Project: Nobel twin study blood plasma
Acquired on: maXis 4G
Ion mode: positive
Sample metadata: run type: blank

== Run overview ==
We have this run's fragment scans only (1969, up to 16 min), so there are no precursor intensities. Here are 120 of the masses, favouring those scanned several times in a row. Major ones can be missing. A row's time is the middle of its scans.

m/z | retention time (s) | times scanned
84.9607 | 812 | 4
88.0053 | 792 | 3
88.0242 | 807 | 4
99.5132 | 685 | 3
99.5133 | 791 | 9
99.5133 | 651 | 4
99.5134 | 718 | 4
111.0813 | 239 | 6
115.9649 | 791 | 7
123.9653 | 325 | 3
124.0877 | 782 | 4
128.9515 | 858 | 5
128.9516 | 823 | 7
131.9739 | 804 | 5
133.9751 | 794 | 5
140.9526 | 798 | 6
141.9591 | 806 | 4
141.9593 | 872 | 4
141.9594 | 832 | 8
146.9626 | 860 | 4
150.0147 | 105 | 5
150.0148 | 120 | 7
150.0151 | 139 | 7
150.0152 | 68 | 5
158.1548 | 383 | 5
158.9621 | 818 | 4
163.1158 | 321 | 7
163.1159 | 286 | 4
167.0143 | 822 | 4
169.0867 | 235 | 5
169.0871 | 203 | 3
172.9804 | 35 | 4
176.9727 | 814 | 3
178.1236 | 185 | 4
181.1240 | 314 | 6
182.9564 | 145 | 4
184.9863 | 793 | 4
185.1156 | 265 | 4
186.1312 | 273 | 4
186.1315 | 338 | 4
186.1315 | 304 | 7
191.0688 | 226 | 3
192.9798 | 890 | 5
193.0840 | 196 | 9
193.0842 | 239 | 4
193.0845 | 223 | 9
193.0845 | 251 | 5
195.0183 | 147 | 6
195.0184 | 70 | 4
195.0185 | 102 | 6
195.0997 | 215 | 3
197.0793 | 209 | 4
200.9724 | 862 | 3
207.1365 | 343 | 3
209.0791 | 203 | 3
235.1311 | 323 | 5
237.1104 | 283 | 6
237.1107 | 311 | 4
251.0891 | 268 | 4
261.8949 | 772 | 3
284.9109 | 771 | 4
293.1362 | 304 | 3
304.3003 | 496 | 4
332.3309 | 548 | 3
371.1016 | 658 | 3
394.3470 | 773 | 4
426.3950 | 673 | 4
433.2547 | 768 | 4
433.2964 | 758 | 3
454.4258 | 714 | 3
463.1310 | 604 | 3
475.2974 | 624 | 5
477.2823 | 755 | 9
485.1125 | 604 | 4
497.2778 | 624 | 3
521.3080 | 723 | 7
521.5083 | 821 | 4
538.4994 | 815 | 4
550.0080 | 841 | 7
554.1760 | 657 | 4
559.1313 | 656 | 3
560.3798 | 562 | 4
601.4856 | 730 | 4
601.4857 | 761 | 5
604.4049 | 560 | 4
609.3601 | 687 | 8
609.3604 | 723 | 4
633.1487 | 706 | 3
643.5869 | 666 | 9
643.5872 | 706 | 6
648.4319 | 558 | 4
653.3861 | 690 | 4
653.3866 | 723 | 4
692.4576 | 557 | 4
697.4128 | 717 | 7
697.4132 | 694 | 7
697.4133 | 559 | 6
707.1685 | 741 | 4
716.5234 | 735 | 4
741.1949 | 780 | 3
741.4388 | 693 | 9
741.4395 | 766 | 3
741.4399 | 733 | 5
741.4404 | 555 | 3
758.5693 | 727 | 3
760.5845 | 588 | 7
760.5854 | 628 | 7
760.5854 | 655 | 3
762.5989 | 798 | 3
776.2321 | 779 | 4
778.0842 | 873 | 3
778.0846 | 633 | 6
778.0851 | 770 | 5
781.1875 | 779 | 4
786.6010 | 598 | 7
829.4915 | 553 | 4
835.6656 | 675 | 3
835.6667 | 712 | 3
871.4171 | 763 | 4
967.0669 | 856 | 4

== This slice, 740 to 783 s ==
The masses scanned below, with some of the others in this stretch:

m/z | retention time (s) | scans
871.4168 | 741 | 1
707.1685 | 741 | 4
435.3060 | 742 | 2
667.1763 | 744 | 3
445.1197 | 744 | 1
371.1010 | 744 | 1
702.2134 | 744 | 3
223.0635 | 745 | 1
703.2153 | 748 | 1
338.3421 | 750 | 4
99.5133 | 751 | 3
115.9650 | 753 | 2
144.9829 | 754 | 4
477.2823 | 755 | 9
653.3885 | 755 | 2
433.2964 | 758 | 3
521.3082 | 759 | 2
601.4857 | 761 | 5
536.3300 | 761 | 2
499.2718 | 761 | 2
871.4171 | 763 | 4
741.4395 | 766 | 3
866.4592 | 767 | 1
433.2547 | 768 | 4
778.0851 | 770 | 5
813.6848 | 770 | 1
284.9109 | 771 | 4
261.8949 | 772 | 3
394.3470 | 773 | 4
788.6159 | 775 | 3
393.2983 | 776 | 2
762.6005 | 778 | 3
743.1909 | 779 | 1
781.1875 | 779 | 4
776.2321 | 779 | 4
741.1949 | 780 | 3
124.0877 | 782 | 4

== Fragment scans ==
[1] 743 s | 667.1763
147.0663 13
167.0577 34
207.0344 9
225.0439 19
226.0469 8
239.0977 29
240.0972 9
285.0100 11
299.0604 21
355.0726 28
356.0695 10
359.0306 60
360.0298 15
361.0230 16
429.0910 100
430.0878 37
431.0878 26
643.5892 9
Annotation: Likely siloxane background ion.

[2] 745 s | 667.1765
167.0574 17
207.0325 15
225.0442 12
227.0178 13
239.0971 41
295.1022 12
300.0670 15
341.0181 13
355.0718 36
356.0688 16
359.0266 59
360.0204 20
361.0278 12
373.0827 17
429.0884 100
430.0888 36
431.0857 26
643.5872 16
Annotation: Likely siloxane background ion. This scan alone may not settle the call.

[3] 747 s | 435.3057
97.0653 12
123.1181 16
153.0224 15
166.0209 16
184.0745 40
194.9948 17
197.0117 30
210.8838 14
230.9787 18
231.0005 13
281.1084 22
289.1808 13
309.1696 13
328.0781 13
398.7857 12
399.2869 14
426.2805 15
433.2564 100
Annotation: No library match. Formula: undetermined.

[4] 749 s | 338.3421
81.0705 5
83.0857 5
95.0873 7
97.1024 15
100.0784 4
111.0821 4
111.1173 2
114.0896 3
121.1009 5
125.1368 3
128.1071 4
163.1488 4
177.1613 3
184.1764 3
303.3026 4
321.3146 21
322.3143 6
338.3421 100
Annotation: Composition C22H44NO+; not identified further. This scan alone may not settle the call.

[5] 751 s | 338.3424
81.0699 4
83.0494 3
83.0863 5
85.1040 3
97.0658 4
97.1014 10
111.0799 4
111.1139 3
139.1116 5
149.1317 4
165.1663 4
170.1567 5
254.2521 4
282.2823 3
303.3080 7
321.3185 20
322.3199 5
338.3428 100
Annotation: Composition C22H44NO+; not identified further.

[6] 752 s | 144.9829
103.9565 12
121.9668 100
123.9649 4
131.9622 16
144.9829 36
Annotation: Ion formula probably C5H2N2NaS+. This scan alone may not settle the call. Some main peaks are unassigned, so the spectrum may be mixed.

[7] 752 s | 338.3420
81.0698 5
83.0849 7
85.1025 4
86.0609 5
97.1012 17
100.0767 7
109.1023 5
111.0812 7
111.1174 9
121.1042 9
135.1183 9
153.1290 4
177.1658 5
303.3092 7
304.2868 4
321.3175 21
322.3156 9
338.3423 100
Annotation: Composition C22H44NO+; not identified further.

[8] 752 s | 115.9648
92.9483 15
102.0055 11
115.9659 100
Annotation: Likely inorganic or metal-containing ion. This scan alone may not settle the call.

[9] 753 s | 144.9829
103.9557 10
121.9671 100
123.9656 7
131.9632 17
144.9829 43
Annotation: Ion formula probably C5H2N2NaS+. This scan alone may not settle the call. Some main peaks are unassigned, so the spectrum may be mixed.

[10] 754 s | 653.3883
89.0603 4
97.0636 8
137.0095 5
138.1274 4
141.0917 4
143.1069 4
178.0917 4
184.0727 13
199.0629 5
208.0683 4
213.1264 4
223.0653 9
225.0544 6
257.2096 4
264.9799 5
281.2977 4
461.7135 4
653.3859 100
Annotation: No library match. Formula: undetermined.

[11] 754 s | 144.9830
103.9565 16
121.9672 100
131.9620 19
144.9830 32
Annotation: Ion formula probably C5H2N2NaS+. This scan alone may not settle the call. Some main peaks are unassigned, so the spectrum may be mixed.

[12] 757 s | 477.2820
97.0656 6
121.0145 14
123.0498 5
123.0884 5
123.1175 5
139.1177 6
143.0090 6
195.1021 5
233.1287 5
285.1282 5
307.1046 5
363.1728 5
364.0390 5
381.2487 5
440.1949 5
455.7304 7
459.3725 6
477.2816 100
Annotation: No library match. Formula: undetermined.

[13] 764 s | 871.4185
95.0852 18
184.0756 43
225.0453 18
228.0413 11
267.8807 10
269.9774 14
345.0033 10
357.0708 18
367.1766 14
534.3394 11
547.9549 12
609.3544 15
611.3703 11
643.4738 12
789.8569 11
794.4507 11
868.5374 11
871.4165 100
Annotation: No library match. Formula: undetermined.

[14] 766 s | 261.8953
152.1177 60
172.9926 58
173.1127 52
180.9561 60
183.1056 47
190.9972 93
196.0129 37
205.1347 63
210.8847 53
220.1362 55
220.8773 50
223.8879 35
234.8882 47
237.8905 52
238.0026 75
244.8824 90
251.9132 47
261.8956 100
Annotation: Ion formula probably C4H2BrNNaO6+. This scan alone may not settle the call.

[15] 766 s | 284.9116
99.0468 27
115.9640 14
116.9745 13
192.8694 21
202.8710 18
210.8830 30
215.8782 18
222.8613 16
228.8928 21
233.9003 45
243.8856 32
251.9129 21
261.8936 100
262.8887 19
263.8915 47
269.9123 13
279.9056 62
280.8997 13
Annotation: Likely inorganic or metal-containing ion.

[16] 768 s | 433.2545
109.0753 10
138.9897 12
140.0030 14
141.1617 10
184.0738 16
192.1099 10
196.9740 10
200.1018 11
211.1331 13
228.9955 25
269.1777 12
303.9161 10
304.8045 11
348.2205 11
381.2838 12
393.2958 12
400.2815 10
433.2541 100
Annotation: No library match. Formula: undetermined.

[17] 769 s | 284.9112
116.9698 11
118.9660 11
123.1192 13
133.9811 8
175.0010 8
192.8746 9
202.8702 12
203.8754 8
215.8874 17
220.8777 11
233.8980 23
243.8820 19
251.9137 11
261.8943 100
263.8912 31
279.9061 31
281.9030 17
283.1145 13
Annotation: Likely inorganic or metal-containing ion.

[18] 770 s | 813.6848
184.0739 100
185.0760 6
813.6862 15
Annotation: Lipid: SM 42:2;O2 (C47H93N2O6P, [M+H]+).
Peak assignments:
184.0739 = C5H15NO4P+
813.6862 = C47H94N2O6P+ (precursor)

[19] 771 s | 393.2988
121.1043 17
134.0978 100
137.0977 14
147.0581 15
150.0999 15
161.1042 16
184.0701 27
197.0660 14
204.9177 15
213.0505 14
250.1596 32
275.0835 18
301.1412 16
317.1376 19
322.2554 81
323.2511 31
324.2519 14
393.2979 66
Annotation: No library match. Formula: undetermined.

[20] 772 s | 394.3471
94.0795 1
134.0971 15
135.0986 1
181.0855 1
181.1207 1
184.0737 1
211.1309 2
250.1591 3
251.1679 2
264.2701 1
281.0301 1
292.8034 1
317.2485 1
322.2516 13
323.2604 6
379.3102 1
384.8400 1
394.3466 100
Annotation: [M+H]+ of C28H43N; best candidate, uncertain: DODPA, CC(C)(C)CC(C)(C)c1ccc(Nc2ccc(C(C)(C)CC(C)(C)C)cc2)cc1. Likely class: Benzene and substituted derivatives.
Possible structures for C28H43N [M+H]+ (probability):
60% DODPA, CC(C)(C)CC(C)(C)c1ccc(Nc2ccc(C(C)(C)CC(C)(C)C)cc2)cc1
5% CCC(C)CC(C)(C)c1ccc(Nc2ccc(C(C)(C)CC(C)(C)C)cc2)cc1
35% not listed
Peak assignments:
134.0971 = C9H12N+
322.2516 = C23H32N+ loss of C5H12
323.2604 = C23H33N+•
394.3466 = C28H44N+ (precursor)

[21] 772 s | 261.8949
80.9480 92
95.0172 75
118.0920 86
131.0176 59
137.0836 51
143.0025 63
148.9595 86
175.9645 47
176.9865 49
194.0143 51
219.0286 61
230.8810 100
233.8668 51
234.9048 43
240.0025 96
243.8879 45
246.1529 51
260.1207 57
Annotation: Ion formula probably C4H2BrNNaO6+. This scan alone may not settle the call. Some main peaks are unassigned, so the spectrum may be mixed.

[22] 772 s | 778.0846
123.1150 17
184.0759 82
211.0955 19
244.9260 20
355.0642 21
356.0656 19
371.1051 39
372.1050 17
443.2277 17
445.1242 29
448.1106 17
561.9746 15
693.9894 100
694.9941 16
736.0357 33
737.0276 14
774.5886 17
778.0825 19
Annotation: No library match. Formula: undetermined. Neutral losses: C3H6 to 736.0357.

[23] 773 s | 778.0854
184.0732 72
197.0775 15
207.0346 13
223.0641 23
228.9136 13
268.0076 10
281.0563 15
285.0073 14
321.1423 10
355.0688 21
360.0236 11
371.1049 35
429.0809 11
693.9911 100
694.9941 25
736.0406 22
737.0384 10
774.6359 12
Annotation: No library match. Formula: undetermined. Neutral losses: C3H6 to 736.0406.

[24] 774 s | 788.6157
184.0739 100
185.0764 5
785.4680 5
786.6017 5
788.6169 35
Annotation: PC 36:1, C44H86NO8P, [M+H]+; phosphatidylcholine by its class-specific fragments.
Peak assignments:
184.0739 = C5H15NO4P+
788.6169 = C44H87NO8P+ (precursor)

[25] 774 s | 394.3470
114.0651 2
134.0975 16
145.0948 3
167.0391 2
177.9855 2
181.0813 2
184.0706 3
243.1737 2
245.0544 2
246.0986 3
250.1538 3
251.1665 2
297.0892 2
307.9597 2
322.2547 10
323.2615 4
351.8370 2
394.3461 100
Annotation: Ion formula probably C28H44N+.

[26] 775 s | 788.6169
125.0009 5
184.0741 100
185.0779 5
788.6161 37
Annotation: Fragments are those of a phosphatidylcholine. Mass fits PC 36:1, C44H86NO8P, as [M+H]+.
Peak assignments:
184.0741 = C5H15NO4P+
788.6161 = C44H87NO8P+ (precursor)

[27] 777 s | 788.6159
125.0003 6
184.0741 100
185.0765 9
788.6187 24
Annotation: Level 3: PC 36:1 | C44H86NO8P | [M+H]+. Sum composition; the individual chains are not resolved.
Peak assignments:
125.0003 = C2H6O4P+
184.0741 = C5H15NO4P+
788.6187 = C44H87NO8P+ (precursor)

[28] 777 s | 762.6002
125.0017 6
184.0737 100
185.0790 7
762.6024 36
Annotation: [M+H]+ of PC 34:0, C42H84NO8P (rule-based lipid annotation).
Peak assignments:
184.0737 = C5H15NO4P+
762.6024 = C42H85NO8P+ (precursor)

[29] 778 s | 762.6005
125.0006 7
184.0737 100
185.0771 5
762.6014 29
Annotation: [M+H]+ of PC 34:0, C42H84NO8P (rule-based lipid annotation).
Peak assignments:
125.0006 = C2H6O4P+
184.0737 = C5H15NO4P+
762.6014 = C42H85NO8P+ (precursor)

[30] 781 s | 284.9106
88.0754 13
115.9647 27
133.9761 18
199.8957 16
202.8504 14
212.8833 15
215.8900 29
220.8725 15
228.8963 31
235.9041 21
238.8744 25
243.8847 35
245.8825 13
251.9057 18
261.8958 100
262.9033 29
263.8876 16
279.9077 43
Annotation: Likely inorganic or metal-containing ion.

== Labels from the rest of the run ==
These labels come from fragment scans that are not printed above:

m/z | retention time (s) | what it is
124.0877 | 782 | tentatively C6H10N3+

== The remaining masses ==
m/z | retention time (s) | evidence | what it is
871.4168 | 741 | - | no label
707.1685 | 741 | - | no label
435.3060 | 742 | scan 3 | no label
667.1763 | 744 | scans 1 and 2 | probably a siloxane background ion
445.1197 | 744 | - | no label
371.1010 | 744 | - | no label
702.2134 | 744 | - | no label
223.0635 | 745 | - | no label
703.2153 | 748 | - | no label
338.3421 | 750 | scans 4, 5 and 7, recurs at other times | probably C22H44NO+ (perhaps background, or a peak's tail)
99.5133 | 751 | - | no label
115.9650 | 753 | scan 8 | probably an inorganic or metal-containing ion
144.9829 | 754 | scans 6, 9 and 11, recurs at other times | tentatively C5H2N2NaS+ (the spectrum may be mixed) (perhaps background, or a peak's tail)
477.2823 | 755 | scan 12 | no label
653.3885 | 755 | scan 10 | no label
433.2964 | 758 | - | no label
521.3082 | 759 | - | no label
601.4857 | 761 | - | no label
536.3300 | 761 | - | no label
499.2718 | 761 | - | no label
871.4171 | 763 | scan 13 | no label
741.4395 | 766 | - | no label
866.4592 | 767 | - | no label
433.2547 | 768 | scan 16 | no label
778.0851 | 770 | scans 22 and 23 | no label
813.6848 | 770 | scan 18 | SM 42:2;O2, C47H93N2O6P [M+H]+
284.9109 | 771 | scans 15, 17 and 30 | probably an inorganic or metal-containing ion
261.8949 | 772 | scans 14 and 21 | tentatively C4H2BrNNaO6+
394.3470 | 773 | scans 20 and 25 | tentatively DODPA, C28H43N [M+H]+, usually a lab contaminant
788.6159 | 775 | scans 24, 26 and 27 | PC 36:1, C44H86NO8P [M+H]+
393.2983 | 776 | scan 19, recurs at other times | no label (perhaps background, or a peak's tail)
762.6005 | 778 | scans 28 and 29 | PC 34:0, C42H84NO8P [M+H]+
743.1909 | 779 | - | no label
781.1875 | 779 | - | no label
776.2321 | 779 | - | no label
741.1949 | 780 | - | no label